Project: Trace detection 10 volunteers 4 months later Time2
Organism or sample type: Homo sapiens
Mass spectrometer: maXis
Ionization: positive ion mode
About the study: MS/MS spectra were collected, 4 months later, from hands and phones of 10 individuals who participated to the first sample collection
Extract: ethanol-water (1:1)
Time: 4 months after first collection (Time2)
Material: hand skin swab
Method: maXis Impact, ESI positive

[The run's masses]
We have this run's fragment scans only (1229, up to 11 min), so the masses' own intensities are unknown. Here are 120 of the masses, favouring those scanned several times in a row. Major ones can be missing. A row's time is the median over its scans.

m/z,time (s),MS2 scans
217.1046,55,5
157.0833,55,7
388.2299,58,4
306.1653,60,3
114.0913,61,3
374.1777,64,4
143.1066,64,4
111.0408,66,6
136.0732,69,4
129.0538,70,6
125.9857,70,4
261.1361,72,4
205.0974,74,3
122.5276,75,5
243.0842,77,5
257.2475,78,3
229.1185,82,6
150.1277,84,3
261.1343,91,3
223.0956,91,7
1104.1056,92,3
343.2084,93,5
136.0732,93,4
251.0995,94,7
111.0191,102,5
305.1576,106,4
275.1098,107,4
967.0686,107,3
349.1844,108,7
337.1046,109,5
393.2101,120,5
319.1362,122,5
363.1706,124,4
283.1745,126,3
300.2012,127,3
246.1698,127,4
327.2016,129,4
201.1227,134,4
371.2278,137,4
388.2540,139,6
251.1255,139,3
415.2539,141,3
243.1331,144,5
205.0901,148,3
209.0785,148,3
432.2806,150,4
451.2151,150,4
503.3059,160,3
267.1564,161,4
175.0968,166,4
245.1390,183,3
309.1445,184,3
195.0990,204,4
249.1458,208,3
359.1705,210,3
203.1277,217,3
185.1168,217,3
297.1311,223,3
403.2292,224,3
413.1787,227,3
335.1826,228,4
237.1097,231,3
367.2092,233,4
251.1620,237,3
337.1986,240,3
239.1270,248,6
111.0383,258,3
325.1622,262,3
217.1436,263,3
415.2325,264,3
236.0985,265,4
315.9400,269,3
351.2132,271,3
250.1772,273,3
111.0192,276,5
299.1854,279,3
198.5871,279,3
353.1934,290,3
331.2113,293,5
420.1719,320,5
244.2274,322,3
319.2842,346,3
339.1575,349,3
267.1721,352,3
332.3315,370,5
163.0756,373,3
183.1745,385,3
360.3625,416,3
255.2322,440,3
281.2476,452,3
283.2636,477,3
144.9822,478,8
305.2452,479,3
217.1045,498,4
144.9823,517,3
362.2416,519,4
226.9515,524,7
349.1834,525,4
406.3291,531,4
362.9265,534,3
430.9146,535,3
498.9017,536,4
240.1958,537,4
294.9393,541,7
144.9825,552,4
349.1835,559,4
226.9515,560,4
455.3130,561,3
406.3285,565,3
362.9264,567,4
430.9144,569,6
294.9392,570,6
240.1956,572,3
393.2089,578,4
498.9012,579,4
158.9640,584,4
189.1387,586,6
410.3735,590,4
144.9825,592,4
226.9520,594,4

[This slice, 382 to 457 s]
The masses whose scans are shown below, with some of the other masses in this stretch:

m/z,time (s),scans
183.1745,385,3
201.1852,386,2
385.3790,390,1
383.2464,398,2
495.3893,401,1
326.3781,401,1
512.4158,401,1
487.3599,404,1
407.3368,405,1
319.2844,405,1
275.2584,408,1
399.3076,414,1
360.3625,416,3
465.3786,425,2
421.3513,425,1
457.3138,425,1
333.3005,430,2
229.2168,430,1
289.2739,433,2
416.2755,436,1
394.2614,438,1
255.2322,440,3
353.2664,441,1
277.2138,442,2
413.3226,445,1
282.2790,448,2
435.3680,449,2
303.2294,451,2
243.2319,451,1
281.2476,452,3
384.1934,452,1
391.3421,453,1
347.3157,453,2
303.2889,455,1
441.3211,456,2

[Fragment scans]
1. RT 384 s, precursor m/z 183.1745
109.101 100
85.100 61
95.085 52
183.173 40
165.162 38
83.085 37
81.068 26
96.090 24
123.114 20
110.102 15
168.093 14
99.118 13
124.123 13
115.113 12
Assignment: The ion is C12H23O+. (p = 1.00).
Assigned peaks:
81.068: C6H9+ (C6H14O lost)
83.085: C6H11+ (C6H12O lost)
85.100: C6H13+ (C6H10O lost)
95.085: C7H11+ (C5H12O lost)
99.118: C7H15+ (C5H8O lost)
109.101: C8H13+ (C4H10O lost)
115.113: C7H15O+ (C5H8 lost)
165.162: C12H21+ (H2O lost)
183.173: precursor

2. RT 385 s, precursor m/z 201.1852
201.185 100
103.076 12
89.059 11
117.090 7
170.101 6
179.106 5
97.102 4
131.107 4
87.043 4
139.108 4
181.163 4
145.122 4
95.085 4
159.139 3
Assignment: The ion is C12H25O2+. (p = 0.97).
Assigned peaks:
87.043: C4H7O2+ (C8H18 lost)
95.085: C7H11+
97.102: C7H13+ (C5H12O2 lost)
103.076: C5H11O2+ (C7H14 lost)
117.090: C6H13O2+ (C6H12 lost)
131.107: C7H15O2+ (C5H10 lost)
145.122: C8H17O2+ (C4H8 lost)
159.139: C9H19O2+ (C3H6 lost)
201.185: precursor
Ranked candidates for C12H24O2 [M+H]+:
Decyl acetate, CCCCCCCCCCOC(C)=O (0.24)
Methyl undecanoate, CCCCCCCCCCC(=O)OC (0.08)
not listed (0.68)

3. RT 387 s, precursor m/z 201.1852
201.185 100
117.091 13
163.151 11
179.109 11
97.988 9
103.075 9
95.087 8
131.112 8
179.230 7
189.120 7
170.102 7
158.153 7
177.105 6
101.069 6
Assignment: Ion formula probably C12H25O2+.

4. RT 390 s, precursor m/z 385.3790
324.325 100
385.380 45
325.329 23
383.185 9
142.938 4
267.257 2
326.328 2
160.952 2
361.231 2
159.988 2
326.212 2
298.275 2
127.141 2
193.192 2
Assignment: Ion formula probably C23H49N2O2+. (p = 0.72).
Assigned peaks:
324.325: C21H42NO+ (C2H7NO lost)
385.380: precursor
Ranked candidates for C23H48N2O2 [M+H]+:
N,N-dimethyl-3-(octadecanoylamino)propan-1-amine oxide, CCCCCCCCCCCCCCCCCC(=O)NCCC[N+](C)(C)[O-] (0.49)
not listed (0.51)

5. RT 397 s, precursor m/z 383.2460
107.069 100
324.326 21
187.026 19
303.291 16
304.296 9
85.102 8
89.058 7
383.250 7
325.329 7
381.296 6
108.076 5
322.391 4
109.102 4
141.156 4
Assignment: [M+H]+ of C18H38O6S; a weak lead is 2-(2-tetradecoxyethoxy)ethyl hydrogen sulfate, CCCCCCCCCCCCCCOCCOCCOS(=O)(=O)O or something close to it. (p = 0.60). Likely class: Organic sulfuric acids and derivatives.
Assigned peaks:
85.102: C6H13+
89.058: C4H9O2+
107.069: C4H11O3+
109.102: C8H13+
187.026: C4H11O6S+ (C14H28 lost)
303.291: C18H39O3+ (SO3 lost)
383.250: precursor

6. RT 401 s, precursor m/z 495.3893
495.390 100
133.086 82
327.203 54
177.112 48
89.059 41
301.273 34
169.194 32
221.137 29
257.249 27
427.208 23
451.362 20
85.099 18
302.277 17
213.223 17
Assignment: Ion C26H55O8+, likely [M+H]+ of C26H54O8; structure open. (p = 0.94). Likely class: Organooxygen compounds.
Assigned peaks:
85.099: C6H13+
89.059: C4H9O2+
133.086: C6H13O3+
169.194: C12H25+
177.112: C8H17O4+
213.223: C14H29O+
221.137: C10H21O5+
257.249: C16H33O2+
301.273: C18H37O3+ (C8H18O5 lost)
327.203: C14H31O8+ (C12H24 lost)
451.362: C24H51O7+ (C2H4O lost)
495.390: precursor
Ranked candidates for C26H54O8 [M+H]+:
Dodecylheptaglycol, CCCCCCCCCCCCOCCOCCOCCOCCOCCOCCOCCO (0.48)
not listed (0.52)

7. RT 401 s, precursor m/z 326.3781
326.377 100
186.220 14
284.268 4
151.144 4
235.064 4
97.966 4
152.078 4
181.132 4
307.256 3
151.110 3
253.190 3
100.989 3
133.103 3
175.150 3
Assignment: Ion formula probably C22H48N+.

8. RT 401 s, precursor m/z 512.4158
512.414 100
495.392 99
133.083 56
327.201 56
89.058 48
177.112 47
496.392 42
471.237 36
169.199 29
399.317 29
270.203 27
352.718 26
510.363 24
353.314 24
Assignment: Appears at about the same time as scan 6, and the two masses fit one molecule, C26H54O8, as [M+H]+ there and [M+NH4]+ here. That would make the ion C26H58NO8+.

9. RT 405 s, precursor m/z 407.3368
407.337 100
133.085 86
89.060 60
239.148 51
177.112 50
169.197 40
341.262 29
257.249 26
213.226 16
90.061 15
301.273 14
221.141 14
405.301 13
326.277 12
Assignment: [M+H]+ of C22H46O6; a weak lead is Laureth-5, CCCCCCCCCCCCOCCOCCOCCOCCOCCO or something close to it. (p = 0.58). Likely class: Organooxygen compounds.
Assigned peaks:
169.197: C12H25+
239.148: C10H23O6+ (C12H24 lost)
257.249: C16H33O2+ (C6H14O4 lost)
301.273: C18H37O3+ (C4H10O3 lost)
407.337: precursor
Ranked candidates for C22H46O6 [M+H]+:
Laureth-5, CCCCCCCCCCCCOCCOCCOCCOCCOCCO (0.42)
CCCC(C)CCCCCCCOCCOCCOCCOCCOCCO (0.04)
CCCCCCCC(C)CCCOCCOCCOCCOCCOCCO (0.04)
CC(C)CCCCCCCCCOCCOCCOCCOCCOCCO (0.03)
CCCCCCC(C)CCCCOCCOCCOCCOCCOCCO (0.03)
not listed (0.44)

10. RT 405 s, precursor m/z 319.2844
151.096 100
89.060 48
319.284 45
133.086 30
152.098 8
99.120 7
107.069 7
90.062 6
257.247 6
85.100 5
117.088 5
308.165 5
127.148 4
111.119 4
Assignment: [M+H]+ of C18H38O4; a weak lead is Triethylene Glycol Monododecyl Ether, CCCCCCCCCCCCOCCOCCOCCO or something close to it. (p = 0.52). Likely class: Organooxygen compounds.
Assigned peaks:
85.100: C6H13+
107.069: C4H11O3+
127.148: C9H19+ (C9H20O4 lost)
151.096: C6H15O4+ (C12H24 lost)
257.247: C16H33O2+ (C2H6O2 lost)
319.284: precursor

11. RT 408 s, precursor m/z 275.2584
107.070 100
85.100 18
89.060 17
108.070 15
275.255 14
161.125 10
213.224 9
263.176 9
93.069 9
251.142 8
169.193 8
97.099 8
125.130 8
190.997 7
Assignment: [M+H]+ of C16H34O3; probably 2-(2-dodecoxyethoxy)ethanol, CCCCCCCCCCCCOCCOCCO or a near isomer. (p = 0.76).
Assigned peaks:
85.100: C6H13+ (C10H22O3 lost)
93.069: C7H9+
97.099: C7H13+
107.070: C4H11O3+ (C12H24 lost)
275.255: precursor

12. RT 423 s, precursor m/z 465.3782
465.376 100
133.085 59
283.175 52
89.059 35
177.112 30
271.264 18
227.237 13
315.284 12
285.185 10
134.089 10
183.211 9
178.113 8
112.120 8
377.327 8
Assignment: Ion C25H53O7+, likely [M+H]+ of C25H52O7; structure open. (p = 0.95).
Assigned peaks:
183.211: C13H27+
227.237: C15H31O+
271.264: C17H35O2+ (C8H18O5 lost)
283.175: C12H27O7+ (C13H26 lost)
377.327: C21H45O5+ (C4H8O2 lost)
465.376: precursor
Ranked candidates for C25H52O7 [M+H]+:
CCCCCCCCCCCCCOCCOCCOCCOCCOCCOCCO (0.34)
CC(C)CCCCCCCCCCOCCOCCOCCOCCOCCOCCO (0.13)
not listed (0.53)

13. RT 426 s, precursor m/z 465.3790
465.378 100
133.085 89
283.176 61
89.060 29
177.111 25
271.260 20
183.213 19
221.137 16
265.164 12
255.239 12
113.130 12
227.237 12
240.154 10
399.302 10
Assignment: Ion C25H53O7+, likely [M+H]+ of C25H52O7; structure open. (p = 0.93).
Assigned peaks:
113.130: C8H17+
227.237: C15H31O+
265.164: C12H25O6+
271.260: C17H35O2+ (C8H18O5 lost)
283.176: C12H27O7+ (C13H26 lost)
465.378: precursor
Ranked candidates for C25H52O7 [M+H]+:
CCCCCCCCCCCCCOCCOCCOCCOCCOCCOCCO (0.34)
CC(C)CCCCCCCCCCOCCOCCOCCOCCOCCOCCO (0.13)
not listed (0.53)

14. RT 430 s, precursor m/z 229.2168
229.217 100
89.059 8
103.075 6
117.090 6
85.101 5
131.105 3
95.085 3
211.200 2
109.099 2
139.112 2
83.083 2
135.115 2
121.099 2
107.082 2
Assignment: Ion C14H29O2+, likely [M+H]+ of C14H28O2; structure open. (p = 0.95). Likely class: Fatty Acyls.
Assigned peaks:
85.101: C6H13+ (C8H16O2 lost)
95.085: C7H11+
103.075: C5H11O2+ (C9H18 lost)
109.099: C8H13+
117.090: C6H13O2+ (C8H16 lost)
121.099: C9H13+
131.105: C7H15O2+ (C7H14 lost)
229.217: precursor

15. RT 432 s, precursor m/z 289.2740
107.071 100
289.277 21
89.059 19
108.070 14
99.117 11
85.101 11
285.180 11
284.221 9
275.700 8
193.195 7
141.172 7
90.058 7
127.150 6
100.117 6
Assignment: Ion C17H37O3+, likely [M+H]+ of C17H36O3; structure open. This scan alone may not settle the call. (p = 0.77).
Assigned peaks:
85.101: C6H13+
99.117: C7H15+ (C10H22O3 lost)
107.071: C4H11O3+ (C13H26 lost)
193.195: C14H25+

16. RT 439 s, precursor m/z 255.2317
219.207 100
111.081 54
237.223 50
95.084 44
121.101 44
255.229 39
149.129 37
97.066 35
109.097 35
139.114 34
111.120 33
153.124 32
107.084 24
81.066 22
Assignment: The ion is C16H31O2+.

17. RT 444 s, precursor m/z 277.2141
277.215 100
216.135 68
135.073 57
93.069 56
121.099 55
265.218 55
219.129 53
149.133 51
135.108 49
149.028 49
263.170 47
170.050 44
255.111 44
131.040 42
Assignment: Ion formula probably C16H30NaO2+. Another ion of the same compound would help confirm this. Much of the strong signal is not assigned to this ion.

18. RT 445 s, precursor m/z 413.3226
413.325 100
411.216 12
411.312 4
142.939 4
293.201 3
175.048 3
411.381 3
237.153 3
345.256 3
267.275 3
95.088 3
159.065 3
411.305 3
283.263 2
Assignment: Ion formula probably C22H46NaO5+. Another ion of the same compound would help confirm this.

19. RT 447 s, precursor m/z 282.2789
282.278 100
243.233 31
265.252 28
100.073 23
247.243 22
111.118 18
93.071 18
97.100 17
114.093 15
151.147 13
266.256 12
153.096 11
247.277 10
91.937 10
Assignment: Ion formula probably C18H36NO+.

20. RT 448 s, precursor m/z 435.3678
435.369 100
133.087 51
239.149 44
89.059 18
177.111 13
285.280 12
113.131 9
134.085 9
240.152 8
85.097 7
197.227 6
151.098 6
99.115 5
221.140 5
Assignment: Ion C24H51O6+, likely [M+H]+ of C24H50O6; structure open. (p = 0.95). Likely class: Organooxygen compounds.
Assigned peaks:
113.131: C8H17+
197.227: C14H29+
239.149: C10H23O6+ (C14H28 lost)
285.280: C18H37O2+ (C6H14O4 lost)
435.369: precursor
Ranked candidates for C24H50O6 [M+H]+:
CCCCCCCCCCCCCCOCCOCCOCCOCCOCCO (0.47)
not listed (0.53)

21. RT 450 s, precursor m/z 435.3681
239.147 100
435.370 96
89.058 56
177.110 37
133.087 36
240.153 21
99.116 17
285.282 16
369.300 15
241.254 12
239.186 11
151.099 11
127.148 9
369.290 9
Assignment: Ion C24H51O6+, likely [M+H]+ of C24H50O6; structure open. (p = 0.92). Likely class: Organooxygen compounds.
Assigned peaks:
99.116: C7H15+
127.148: C9H19+
239.147: C10H23O6+ (C14H28 lost)
241.254: C16H33O+ (C8H18O5 lost)
369.300: C22H41O4+
435.370: precursor
Ranked candidates for C24H50O6 [M+H]+:
CCCCCCCCCCCCCCOCCOCCOCCOCCOCCO (0.47)
not listed (0.53)

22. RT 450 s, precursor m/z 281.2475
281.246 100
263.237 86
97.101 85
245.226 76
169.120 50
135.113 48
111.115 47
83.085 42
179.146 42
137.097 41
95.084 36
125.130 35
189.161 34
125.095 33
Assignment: The ion is C18H33O2+.

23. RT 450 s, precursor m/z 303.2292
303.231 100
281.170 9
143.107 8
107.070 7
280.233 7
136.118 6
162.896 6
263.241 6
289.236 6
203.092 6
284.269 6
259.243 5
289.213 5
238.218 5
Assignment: Ion formula probably C18H32NaO2+. Another ion of the same compound would help confirm this.

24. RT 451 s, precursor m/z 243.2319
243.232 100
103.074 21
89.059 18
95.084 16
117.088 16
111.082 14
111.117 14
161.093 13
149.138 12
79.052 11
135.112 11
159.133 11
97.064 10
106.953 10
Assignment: Ion C15H31O2+, likely [M+H]+ of C15H30O2; structure open.

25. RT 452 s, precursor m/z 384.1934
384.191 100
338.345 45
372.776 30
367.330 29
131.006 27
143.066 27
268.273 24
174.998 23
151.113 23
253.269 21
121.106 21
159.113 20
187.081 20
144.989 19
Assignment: Ion formula probably C24H27NNaO2+. Another ion of the same compound would help confirm this. Much of the strong signal is not assigned to this ion.

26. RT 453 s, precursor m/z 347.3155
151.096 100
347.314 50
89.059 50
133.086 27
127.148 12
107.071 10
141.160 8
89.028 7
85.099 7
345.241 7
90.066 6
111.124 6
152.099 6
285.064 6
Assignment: [M+H]+ of C20H42O4; a weak lead is 2-[2-(2-tetradecoxyethoxy)ethoxy]ethanol, CCCCCCCCCCCCCCOCCOCCOCCO or something close to it. (p = 0.69). Likely class: Organooxygen compounds.
Assigned peaks:
85.099: C6H13+
107.071: C4H11O3+
127.148: C9H19+
151.096: C6H15O4+ (C14H28 lost)
347.314: precursor

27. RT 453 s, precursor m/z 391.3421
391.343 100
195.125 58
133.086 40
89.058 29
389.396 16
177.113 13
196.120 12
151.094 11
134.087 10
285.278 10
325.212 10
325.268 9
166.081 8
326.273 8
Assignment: Ion C22H47O5+, likely [M+H]+ of C22H46O5; structure open.

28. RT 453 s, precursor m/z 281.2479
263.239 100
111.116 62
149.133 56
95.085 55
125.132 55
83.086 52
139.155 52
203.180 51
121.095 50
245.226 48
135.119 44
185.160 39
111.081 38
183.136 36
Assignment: The ion is C18H33O2+. (p = 1.00).
Assigned peaks:
83.086: C6H11+ (C12H22O2 lost)
95.085: C7H11+ (C11H22O2 lost)
111.081: C7H11O+ (C11H22O lost)
111.116: C8H15+ (C10H18O2 lost)
125.132: C9H17+ (C9H16O2 lost)
149.133: C11H17+ (C7H16O2 lost)
183.136: C11H19O2+ (C7H14 lost)
203.180: C15H23+
245.226: C18H29+ (2 H2O lost)
263.239: C18H31O+ (H2O lost)

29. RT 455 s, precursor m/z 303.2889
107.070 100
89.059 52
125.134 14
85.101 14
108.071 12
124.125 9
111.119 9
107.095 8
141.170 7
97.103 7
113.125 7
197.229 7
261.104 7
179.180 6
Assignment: Ion C18H39O3+, likely [M+H]+ of C18H38O3; structure open. (p = 0.94).
Assigned peaks:
85.101: C6H13+
97.103: C7H13+
107.070: C4H11O3+ (C14H28 lost)
125.134: C9H17+
Ranked candidates for C18H38O3 [M+H]+:
2-(2-tetradecoxyethoxy)ethanol, CCCCCCCCCCCCCCOCCOCCO (0.52)
not listed (0.48)

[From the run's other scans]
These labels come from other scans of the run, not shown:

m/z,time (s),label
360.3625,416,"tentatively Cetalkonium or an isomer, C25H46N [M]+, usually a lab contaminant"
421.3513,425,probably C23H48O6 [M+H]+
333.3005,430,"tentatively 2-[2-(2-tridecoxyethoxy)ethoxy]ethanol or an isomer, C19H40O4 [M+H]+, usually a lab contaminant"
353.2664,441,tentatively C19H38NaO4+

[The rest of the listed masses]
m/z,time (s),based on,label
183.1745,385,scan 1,C12H23O+
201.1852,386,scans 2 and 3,C12H25O2+
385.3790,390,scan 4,tentatively C23H49N2O2+
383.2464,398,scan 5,"tentatively 2-(2-tetradecoxyethoxy)ethyl hydrogen sulfate or an isomer, C18H38O6S [M+H]+, usually a lab contaminant"
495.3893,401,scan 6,probably C26H54O8 [M+H]+
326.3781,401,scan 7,tentatively C22H48N+
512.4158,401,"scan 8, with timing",probably [M+NH4]+ of the molecule that gives 495.3893 (C26H54O8)
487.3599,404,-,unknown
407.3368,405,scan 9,"tentatively Laureth-5 or an isomer, C22H46O6 [M+H]+, usually a lab contaminant"
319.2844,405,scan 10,"tentatively Triethylene Glycol Monododecyl Ether or an isomer, C18H38O4 [M+H]+, usually a lab contaminant"
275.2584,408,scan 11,"likely 2-(2-dodecoxyethoxy)ethanol or an isomer, C16H34O3 [M+H]+, usually a lab contaminant"
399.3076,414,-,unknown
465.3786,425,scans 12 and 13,probably C25H52O7 [M+H]+
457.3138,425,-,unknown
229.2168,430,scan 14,probably C14H28O2 [M+H]+
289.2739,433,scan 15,probably C17H36O3 [M+H]+
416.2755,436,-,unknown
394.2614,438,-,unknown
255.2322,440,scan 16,probably C16H31O2+
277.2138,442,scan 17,tentatively C16H30NaO2+ (the spectrum may be mixed)
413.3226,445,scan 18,tentatively C22H46NaO5+
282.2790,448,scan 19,tentatively C18H36NO+
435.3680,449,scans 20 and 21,probably C24H50O6 [M+H]+
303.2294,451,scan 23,tentatively C18H32NaO2+
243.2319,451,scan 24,probably C15H30O2 [M+H]+
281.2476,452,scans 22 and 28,probably C18H33O2+
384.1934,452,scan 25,tentatively C24H27NNaO2+ (the spectrum may be mixed)
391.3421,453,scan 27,probably C22H46O5 [M+H]+
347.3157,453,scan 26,"tentatively 2-[2-(2-tetradecoxyethoxy)ethoxy]ethanol or an isomer, C20H42O4 [M+H]+, usually a lab contaminant"
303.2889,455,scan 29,probably C18H38O3 [M+H]+
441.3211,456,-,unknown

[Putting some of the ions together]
- At 401 s, 2 masses probably come from one molecule, C26H54O8: 495.3893 [M+H]+ and 512.4158 [M+NH4]+.